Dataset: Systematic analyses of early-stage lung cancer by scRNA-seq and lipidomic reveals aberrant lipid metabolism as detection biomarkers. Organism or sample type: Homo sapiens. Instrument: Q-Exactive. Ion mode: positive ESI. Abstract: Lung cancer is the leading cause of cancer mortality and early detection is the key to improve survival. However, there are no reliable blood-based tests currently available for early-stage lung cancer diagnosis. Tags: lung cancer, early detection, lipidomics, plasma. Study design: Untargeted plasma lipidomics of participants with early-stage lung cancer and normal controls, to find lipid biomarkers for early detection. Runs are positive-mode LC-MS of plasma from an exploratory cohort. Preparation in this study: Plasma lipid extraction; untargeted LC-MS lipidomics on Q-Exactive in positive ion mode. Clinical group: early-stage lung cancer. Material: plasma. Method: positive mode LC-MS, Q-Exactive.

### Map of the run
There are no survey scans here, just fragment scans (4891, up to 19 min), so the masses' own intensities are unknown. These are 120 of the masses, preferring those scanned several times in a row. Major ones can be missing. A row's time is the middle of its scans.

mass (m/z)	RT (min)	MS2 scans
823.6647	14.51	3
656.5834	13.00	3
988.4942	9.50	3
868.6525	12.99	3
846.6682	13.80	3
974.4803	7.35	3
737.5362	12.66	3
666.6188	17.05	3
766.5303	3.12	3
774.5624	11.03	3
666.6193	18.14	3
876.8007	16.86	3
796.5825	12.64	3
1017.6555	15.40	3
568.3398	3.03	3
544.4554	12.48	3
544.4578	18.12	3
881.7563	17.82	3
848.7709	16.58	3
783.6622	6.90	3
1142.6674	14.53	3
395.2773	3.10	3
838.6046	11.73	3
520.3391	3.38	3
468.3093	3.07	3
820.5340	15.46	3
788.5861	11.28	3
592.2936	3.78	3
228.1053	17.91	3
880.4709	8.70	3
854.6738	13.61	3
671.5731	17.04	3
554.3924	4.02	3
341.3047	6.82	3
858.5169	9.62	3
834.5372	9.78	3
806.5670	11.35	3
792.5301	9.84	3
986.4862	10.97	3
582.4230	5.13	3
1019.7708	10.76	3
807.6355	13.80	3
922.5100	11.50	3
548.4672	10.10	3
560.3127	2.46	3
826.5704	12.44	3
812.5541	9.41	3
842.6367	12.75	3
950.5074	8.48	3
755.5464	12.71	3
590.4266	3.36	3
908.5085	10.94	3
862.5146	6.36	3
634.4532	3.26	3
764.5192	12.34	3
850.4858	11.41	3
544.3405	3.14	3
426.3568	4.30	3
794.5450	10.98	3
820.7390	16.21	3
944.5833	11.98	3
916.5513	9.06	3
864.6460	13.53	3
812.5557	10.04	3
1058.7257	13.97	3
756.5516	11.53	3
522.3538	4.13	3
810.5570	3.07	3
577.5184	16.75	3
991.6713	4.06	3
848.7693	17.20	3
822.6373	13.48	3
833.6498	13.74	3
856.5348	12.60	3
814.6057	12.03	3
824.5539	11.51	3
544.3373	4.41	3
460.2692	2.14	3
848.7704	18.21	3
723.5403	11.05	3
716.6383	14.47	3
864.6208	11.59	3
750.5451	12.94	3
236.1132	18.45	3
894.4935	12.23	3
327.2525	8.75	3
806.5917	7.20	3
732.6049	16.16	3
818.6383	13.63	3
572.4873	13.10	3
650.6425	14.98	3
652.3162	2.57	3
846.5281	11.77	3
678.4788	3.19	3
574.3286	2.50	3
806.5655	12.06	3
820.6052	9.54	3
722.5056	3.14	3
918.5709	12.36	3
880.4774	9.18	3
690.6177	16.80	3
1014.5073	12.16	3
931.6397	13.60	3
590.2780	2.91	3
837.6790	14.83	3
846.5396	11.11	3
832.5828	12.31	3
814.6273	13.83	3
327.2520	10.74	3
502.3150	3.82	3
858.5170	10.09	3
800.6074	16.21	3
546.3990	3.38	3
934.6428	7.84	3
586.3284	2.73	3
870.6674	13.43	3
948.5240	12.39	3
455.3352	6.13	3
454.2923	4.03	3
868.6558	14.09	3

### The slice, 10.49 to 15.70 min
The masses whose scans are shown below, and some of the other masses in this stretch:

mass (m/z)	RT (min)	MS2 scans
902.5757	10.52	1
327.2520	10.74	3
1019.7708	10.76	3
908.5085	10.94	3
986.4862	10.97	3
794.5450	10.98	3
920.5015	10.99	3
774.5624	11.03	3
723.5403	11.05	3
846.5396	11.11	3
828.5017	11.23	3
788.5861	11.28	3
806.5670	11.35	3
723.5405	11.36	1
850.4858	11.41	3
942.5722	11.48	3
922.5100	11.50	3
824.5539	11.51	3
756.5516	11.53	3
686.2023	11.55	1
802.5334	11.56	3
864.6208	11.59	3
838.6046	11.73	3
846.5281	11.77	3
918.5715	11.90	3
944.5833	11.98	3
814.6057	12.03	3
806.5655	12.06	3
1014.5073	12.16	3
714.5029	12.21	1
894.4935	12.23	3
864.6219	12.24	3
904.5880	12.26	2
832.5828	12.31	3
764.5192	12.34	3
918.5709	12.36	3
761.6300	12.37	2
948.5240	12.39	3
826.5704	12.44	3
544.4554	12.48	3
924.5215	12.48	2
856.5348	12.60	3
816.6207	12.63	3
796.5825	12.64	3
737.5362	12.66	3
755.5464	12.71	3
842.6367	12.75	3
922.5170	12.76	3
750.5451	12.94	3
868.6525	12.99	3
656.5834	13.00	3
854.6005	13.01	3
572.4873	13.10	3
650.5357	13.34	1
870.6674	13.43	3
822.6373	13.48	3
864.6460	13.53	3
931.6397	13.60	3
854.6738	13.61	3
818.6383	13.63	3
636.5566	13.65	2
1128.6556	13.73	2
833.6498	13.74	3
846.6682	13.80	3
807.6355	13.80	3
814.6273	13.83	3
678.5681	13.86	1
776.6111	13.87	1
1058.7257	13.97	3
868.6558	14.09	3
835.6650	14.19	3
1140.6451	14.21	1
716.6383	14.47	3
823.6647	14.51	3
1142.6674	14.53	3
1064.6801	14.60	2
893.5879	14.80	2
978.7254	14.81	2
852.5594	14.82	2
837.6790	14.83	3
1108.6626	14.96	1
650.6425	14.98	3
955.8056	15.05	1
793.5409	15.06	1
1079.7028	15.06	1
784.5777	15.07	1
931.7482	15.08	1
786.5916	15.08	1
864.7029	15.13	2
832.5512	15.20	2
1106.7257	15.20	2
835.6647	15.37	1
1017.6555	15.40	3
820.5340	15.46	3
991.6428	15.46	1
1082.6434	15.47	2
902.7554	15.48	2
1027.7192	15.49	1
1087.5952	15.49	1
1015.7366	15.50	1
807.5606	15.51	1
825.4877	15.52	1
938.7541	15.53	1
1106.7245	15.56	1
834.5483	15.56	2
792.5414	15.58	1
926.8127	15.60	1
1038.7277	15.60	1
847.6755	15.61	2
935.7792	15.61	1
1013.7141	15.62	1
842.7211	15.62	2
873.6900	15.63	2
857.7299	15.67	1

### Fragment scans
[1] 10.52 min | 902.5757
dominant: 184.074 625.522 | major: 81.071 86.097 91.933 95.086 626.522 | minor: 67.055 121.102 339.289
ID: Precursor ion composition C47H85NO13P+; no structure assigned.
Annotated peaks: 67.055 C5H7+; 81.071 C6H9+; 86.097 C5H12N+; 95.086 C7H11+; 121.102 C9H13+; 184.074 C5H15NO4P+; 339.289 C21H39O3+

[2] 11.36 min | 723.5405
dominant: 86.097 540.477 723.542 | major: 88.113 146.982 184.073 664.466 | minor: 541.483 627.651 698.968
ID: C39H77N2NaO6P+; most likely C39H77N2O6P as [M+Na]+. No structure assigned. Confidence 0.95. Likely class: Sphingolipids.
Annotated peaks: 86.097 C5H12N+; 88.113 C5H14N+; 664.466 C36H68NNaO6P+ (loss of C3H9N); 723.542 precursor

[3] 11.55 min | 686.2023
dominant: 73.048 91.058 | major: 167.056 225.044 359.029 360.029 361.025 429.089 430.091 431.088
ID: Likely siloxane background ion. Confidence 0.95.

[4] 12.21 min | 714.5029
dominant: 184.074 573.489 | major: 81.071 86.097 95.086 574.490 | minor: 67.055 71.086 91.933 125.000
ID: Ion formula C39H73NO8P+; adduct and structure open. Confidence 0.99. Likely class: Glycerophospholipids.
Annotated peaks: 67.055 C5H7+; 71.086 C5H11+; 81.071 C6H9+; 86.097 C5H12N+; 95.086 C7H11+; 125.000 C2H6O4P+; 184.074 C5H15NO4P+; 573.489 C37H65O4+ (loss of C2H8NO4P)

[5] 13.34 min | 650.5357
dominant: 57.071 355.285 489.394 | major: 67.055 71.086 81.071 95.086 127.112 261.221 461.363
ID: [M+NH4]+ of TG 36:3, C39H68O6 (rule-based lipid annotation). Only the total of carbons and double bonds is known.
Annotated peaks: 57.071 C4H9+; 67.055 C5H7+; 71.086 C5H11+; 81.071 C6H9+; 95.086 C7H11+; 127.112 C8H15O+; 261.221 C18H29O+; 355.285 C21H39O4+; 461.363 C29H49O4+ (loss of C10H23NO2); 489.394 C31H53O4+ (loss of C8H19NO2)

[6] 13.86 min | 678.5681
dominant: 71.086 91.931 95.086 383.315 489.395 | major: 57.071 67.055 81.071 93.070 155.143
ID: Ion formula C41H76NO6+; adduct and structure open. Confidence 0.97. Likely class: Glycerolipids.
Annotated peaks: 57.071 C4H9+; 67.055 C5H7+; 71.086 C5H11+; 81.071 C6H9+; 93.070 C7H9+; 95.086 C7H11+; 155.143 C10H19O+; 383.315 C23H43O4+; 489.395 C31H53O4+ (loss of C10H23NO2)

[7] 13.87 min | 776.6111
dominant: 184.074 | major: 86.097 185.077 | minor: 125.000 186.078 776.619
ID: [M+H]+ of PC 35:0, C43H86NO8P. Confidence 0.96.
Annotated peaks: 86.097 C5H12N+; 125.000 C2H6O4P+; 184.074 C5H15NO4P+; 776.619 precursor

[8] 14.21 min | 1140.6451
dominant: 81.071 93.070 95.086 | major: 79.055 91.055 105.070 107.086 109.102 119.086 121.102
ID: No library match. Formula: undetermined. Fragments with one fitting formula: 109.102 C8H13+, 107.086 C8H11+, 105.070 C8H9+, 95.086 C7H11+, 93.070 C7H9+, 91.055 C7H7+, 81.071 C6H9+, 79.055 C6H7+. Possible markers: 91.055 (benzyl or tropylium).

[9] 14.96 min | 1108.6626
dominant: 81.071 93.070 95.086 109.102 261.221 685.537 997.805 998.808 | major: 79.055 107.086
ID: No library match. Formula: undetermined. Fragments with one fitting formula: 109.102 C8H13+, 107.086 C8H11+, 95.086 C7H11+, 93.070 C7H9+, 81.071 C6H9+, 79.055 C6H7+.

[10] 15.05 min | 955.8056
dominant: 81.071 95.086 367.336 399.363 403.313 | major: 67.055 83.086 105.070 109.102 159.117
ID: Ion formula probably C59H107N2O7+. Another ion of the same compound would help confirm this. Confidence 0.80.
Annotated peaks: 67.055 C5H7+; 81.071 C6H9+; 83.086 C6H11+; 95.086 C7H11+; 105.070 C8H9+; 109.102 C8H13+; 159.117 C12H15+; 403.313 C28H39N2+

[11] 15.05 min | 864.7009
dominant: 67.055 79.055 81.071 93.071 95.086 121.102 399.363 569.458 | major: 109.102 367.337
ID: Ion formula probably C55H94NO6+. A better scan would help confirm this. Confidence 0.88.
Annotated peaks: 67.055 C5H7+; 79.055 C6H7+; 81.071 C6H9+; 93.071 C7H9+; 95.086 C7H11+; 109.102 C8H13+; 121.102 C9H13+; 367.337 C27H43+; 399.363 C28H47O+; 569.458 C37H61O4+

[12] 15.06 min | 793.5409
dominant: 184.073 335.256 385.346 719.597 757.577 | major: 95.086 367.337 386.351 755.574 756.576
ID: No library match. Formula: undetermined. Fragments with one fitting formula: 95.086 C7H11+.

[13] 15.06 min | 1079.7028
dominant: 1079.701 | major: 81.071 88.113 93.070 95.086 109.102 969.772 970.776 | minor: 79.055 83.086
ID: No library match. Formula: undetermined. Fragments with one fitting formula: 109.102 C8H13+, 95.086 C7H11+, 93.070 C7H9+, 88.113 C5H14N+, 83.086 C6H11+, 81.071 C6H9+, 79.055 C6H7+.

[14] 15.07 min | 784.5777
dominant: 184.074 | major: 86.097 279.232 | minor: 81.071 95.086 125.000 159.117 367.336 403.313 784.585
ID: Tentatively the lipid PC 36:3 (C44H82NO8P, [M+H]+). Confidence 0.56.
Annotated peaks: 81.071 C6H9+; 86.097 C5H12N+; 95.086 C7H11+; 125.000 C2H6O4P+; 159.117 C12H15+; 184.074 C5H15NO4P+; 279.232 C18H31O2+; 367.336 C27H43+; 784.585 precursor

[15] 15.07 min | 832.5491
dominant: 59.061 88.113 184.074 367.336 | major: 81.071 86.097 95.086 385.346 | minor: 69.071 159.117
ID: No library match. Formula: undetermined. Fragments with one fitting formula: 95.086 C7H11+, 88.113 C5H14N+, 86.097 C5H12N+, 81.071 C6H9+, 69.071 C5H9+, 59.061 C2H7N2+.

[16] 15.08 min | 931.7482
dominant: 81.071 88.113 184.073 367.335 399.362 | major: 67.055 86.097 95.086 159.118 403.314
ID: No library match. Formula: undetermined. Fragments with one fitting formula: 159.118 C12H15+, 95.086 C7H11+, 88.113 C5H14N+, 86.097 C5H12N+, 81.071 C6H9+, 67.055 C5H7+.

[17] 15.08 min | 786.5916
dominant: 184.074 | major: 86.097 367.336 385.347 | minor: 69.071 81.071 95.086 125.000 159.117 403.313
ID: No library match. Formula: undetermined. Fragments with one fitting formula: 95.086 C7H11+, 86.097 C5H12N+, 81.071 C6H9+, 69.071 C5H9+.

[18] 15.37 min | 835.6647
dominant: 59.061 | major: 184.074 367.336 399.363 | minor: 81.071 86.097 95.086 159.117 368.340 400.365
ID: [M+Na]+ of SM 42:2;O2, C47H93N2O6P. Another ion of the same compound would help confirm this. Confidence 0.91.
Annotated peaks: 59.061 C2H7N2+; 81.071 C6H9+; 86.097 C5H12N+; 95.086 C7H11+; 159.117 C12H15+

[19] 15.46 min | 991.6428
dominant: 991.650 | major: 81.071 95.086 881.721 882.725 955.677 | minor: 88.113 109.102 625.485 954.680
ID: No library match. Formula: undetermined. Mass differences fit HCl to 955.677. Fragments with one fitting formula: 109.102 C8H13+, 95.086 C7H11+, 88.113 C5H14N+, 81.071 C6H9+.

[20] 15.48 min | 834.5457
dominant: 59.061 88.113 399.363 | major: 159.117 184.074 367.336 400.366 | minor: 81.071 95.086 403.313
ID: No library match. Formula: undetermined. Fragments with one fitting formula: 95.086 C7H11+, 88.113 C5H14N+, 81.071 C6H9+, 59.061 C2H7N2+.

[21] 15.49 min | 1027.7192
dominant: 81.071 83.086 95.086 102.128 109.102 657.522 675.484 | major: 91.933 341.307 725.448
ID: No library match. Formula: undetermined. Fragments with one fitting formula: 109.102 C8H13+, 102.128 C6H16N+, 95.086 C7H11+, 83.086 C6H11+, 81.071 C6H9+.

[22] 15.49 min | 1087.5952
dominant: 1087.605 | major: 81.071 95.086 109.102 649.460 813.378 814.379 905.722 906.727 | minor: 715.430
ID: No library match. Formula: undetermined. Fragments with one fitting formula: 109.102 C8H13+, 95.086 C7H11+, 81.071 C6H9+.

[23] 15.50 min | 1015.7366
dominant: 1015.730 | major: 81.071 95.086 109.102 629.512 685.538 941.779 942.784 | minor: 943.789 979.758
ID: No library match. Formula: undetermined. Fragments with one fitting formula: 109.102 C8H13+, 95.086 C7H11+, 81.071 C6H9+.

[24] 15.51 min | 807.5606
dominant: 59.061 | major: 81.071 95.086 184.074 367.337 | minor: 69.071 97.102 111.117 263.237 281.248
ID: Ion formula probably C42H81NO11P+. The selected precursor is its M+1 isotope peak. Confidence 0.53.

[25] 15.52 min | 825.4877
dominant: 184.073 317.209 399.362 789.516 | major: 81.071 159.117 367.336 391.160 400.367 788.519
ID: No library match. Formula: undetermined. Mass differences fit HCl to 789.516. Fragments with one fitting formula: 81.071 C6H9+.

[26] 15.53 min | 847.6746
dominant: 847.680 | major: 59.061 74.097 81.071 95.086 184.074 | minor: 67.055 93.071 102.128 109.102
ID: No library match. Formula: undetermined. Fragments with one fitting formula: 109.102 C8H13+, 102.128 C6H16N+, 95.086 C7H11+, 93.071 C7H9+, 81.071 C6H9+, 74.097 C4H12N+, 67.055 C5H7+, 59.061 C2H7N2+.

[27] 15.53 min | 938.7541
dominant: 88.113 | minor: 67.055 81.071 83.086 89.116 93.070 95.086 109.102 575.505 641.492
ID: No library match. Formula: undetermined. Fragments with one fitting formula: 109.102 C8H13+, 95.086 C7H11+, 88.113 C5H14N+, 81.071 C6H9+, 67.055 C5H7+.

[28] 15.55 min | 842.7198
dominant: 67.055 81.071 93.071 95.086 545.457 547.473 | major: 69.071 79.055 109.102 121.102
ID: Lipid: TG 50:5 (C53H92O6, [M+NH4]+). Only the total of carbons and double bonds is known.
Annotated peaks: 67.055 C5H7+; 69.071 C5H9+; 79.055 C6H7+; 81.071 C6H9+; 93.071 C7H9+; 95.086 C7H11+; 109.102 C8H13+; 121.102 C9H13+; 545.457 C35H61O4+; 547.473 C35H63O4+

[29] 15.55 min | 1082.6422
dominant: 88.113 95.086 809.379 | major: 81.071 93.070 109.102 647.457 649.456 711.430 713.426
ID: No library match. Formula: undetermined. Fragments with one fitting formula: 109.102 C8H13+, 95.086 C7H11+, 93.070 C7H9+, 88.113 C5H14N+, 81.071 C6H9+.

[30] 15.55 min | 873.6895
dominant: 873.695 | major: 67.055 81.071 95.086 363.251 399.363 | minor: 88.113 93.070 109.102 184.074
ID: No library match. Formula: undetermined. Fragments with one fitting formula: 109.102 C8H13+, 95.086 C7H11+, 93.070 C7H9+, 88.113 C5H14N+, 81.071 C6H9+, 67.055 C5H7+.

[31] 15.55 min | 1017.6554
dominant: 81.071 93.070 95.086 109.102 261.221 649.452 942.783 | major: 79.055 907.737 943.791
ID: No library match. Formula: undetermined. Fragments with one fitting formula: 109.102 C8H13+, 95.086 C7H11+, 93.070 C7H9+, 81.071 C6H9+, 79.055 C6H7+.

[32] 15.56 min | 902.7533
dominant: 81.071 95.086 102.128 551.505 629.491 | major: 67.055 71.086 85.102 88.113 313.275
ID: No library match. Formula: undetermined. Fragments with one fitting formula: 102.128 C6H16N+, 95.086 C7H11+, 88.113 C5H14N+, 85.102 C6H13+, 81.071 C6H9+, 71.086 C5H11+, 67.055 C5H7+.

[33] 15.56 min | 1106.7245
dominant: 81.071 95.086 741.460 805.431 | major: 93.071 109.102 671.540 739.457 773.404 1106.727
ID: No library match. Formula: undetermined. Fragments with one fitting formula: 109.102 C8H13+, 95.086 C7H11+, 93.071 C7H9+, 81.071 C6H9+.

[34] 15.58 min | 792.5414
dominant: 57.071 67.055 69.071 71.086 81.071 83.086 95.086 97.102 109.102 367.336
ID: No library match. Formula: undetermined. Fragments with one fitting formula: 109.102 C8H13+, 97.102 C7H13+, 95.086 C7H11+, 83.086 C6H11+, 81.071 C6H9+, 71.086 C5H11+, 69.071 C5H9+, 67.055 C5H7+, 57.071 C4H9+.

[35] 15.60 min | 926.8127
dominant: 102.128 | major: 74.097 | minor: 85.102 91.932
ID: Ion formula probably C59H108NO6+. Confidence 0.87. Likely class: Glycerolipids.
Annotated peaks: 85.102 C6H13+

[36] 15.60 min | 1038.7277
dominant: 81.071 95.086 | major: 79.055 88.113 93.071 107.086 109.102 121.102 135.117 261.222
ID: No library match. Formula: undetermined. Fragments with one fitting formula: 121.102 C9H13+, 109.102 C8H13+, 107.086 C8H11+, 95.086 C7H11+, 93.071 C7H9+, 88.113 C5H14N+, 81.071 C6H9+, 79.055 C6H7+.

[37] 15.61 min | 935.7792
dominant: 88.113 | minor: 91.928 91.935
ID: Ion formula probably C59H103N2O6+. Another ion of the same compound would help confirm this. Confidence 0.83.
Annotated peaks: 88.113 C5H14N+

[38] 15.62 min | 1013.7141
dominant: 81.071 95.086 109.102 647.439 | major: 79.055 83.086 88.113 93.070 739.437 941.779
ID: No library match. Formula: undetermined. Fragments with one fitting formula: 109.102 C8H13+, 95.086 C7H11+, 93.070 C7H9+, 88.113 C5H14N+, 83.086 C6H11+, 81.071 C6H9+, 79.055 C6H7+.

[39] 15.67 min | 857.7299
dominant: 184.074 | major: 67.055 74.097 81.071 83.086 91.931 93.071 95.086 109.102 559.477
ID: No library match. Formula: undetermined. Fragments with one fitting formula: 109.102 C8H13+, 95.086 C7H11+, 93.071 C7H9+, 83.086 C6H11+, 81.071 C6H9+, 74.097 C4H12N+, 67.055 C5H7+.

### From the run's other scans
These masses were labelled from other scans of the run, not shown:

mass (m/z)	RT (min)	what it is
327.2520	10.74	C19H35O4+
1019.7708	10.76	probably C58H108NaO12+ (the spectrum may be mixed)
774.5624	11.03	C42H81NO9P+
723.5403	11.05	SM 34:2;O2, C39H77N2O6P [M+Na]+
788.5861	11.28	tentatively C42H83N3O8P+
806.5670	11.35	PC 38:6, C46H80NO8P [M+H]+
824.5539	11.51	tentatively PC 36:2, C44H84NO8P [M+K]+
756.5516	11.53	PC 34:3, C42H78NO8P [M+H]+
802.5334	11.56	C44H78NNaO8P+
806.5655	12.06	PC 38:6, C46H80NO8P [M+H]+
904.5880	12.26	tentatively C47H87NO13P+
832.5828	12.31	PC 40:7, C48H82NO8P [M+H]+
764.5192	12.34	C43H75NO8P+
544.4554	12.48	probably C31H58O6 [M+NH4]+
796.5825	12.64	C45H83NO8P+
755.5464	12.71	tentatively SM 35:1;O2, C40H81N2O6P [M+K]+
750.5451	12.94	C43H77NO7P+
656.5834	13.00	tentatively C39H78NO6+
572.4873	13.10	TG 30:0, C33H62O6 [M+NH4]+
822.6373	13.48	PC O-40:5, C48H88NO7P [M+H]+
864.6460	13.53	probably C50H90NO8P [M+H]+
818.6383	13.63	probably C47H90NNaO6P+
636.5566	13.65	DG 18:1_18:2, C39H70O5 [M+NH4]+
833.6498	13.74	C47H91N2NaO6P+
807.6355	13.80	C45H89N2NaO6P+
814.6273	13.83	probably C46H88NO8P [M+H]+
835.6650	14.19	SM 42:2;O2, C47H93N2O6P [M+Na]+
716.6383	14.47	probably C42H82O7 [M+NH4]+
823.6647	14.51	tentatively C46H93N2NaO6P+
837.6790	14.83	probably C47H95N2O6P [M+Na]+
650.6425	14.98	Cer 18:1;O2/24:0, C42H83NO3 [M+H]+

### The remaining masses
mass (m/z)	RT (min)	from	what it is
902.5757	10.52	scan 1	C47H85NO13P+
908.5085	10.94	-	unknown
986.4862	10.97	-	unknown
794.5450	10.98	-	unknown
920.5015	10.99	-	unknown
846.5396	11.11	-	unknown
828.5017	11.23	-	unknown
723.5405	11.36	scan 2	probably C39H77N2O6P [M+Na]+
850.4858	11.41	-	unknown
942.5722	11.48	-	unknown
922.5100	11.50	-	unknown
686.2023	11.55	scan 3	probably a siloxane background ion
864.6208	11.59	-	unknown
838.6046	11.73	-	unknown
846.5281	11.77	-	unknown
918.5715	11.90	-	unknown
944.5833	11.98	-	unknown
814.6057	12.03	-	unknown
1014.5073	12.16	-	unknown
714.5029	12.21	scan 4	C39H73NO8P+
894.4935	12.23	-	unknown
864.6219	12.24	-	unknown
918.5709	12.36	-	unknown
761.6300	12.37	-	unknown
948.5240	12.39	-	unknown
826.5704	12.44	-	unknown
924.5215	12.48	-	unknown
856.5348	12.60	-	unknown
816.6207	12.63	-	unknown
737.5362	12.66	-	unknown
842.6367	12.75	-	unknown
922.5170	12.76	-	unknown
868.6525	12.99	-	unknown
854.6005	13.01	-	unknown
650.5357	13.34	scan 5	TG 36:3, C39H68O6 [M+NH4]+
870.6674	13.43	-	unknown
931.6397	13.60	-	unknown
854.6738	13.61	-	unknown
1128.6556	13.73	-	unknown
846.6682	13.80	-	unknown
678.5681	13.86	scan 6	C41H76NO6+
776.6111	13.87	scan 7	PC 35:0, C43H86NO8P [M+H]+
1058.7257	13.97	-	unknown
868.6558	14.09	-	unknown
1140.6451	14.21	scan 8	unknown
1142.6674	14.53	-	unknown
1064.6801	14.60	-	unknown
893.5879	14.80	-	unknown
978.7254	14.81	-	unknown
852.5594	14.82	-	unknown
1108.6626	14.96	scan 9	unknown
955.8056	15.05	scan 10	tentatively C59H107N2O7+
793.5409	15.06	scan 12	unknown
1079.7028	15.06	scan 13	unknown
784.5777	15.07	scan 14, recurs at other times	tentatively PC 36:3, C44H82NO8P [M+H]+ (perhaps background, or a peak's tail)
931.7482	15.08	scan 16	unknown
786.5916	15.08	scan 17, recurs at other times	unknown (perhaps background, or a peak's tail)
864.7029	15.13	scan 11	tentatively C55H94NO6+
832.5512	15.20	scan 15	unknown
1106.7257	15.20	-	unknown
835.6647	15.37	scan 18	likely SM 42:2;O2, C47H93N2O6P [M+Na]+
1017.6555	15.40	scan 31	unknown
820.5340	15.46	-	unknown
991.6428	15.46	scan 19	unknown
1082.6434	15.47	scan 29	unknown
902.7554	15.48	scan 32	unknown
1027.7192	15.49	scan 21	unknown
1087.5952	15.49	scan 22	unknown
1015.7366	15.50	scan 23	unknown
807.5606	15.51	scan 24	perhaps an isotope peak of C42H81NO11P+
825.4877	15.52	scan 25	unknown
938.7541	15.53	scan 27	unknown
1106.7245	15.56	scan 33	unknown
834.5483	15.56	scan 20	unknown
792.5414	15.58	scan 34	unknown
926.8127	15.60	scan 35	tentatively C59H108NO6+
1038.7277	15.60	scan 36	unknown
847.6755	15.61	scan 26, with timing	probably [M+Na]+ of the molecule that gives 842.7211 (TG 50:5)
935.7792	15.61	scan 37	tentatively C59H103N2O6+
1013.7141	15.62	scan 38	unknown
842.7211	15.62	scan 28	TG 50:5, C53H92O6 [M+NH4]+
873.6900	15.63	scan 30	unknown
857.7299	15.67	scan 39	unknown

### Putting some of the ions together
- At 15.62 min, 2 masses probably come from one molecule, TG 50:5 (C53H92O6): 842.7211 [M+NH4]+ and 847.6755 [M+Na]+.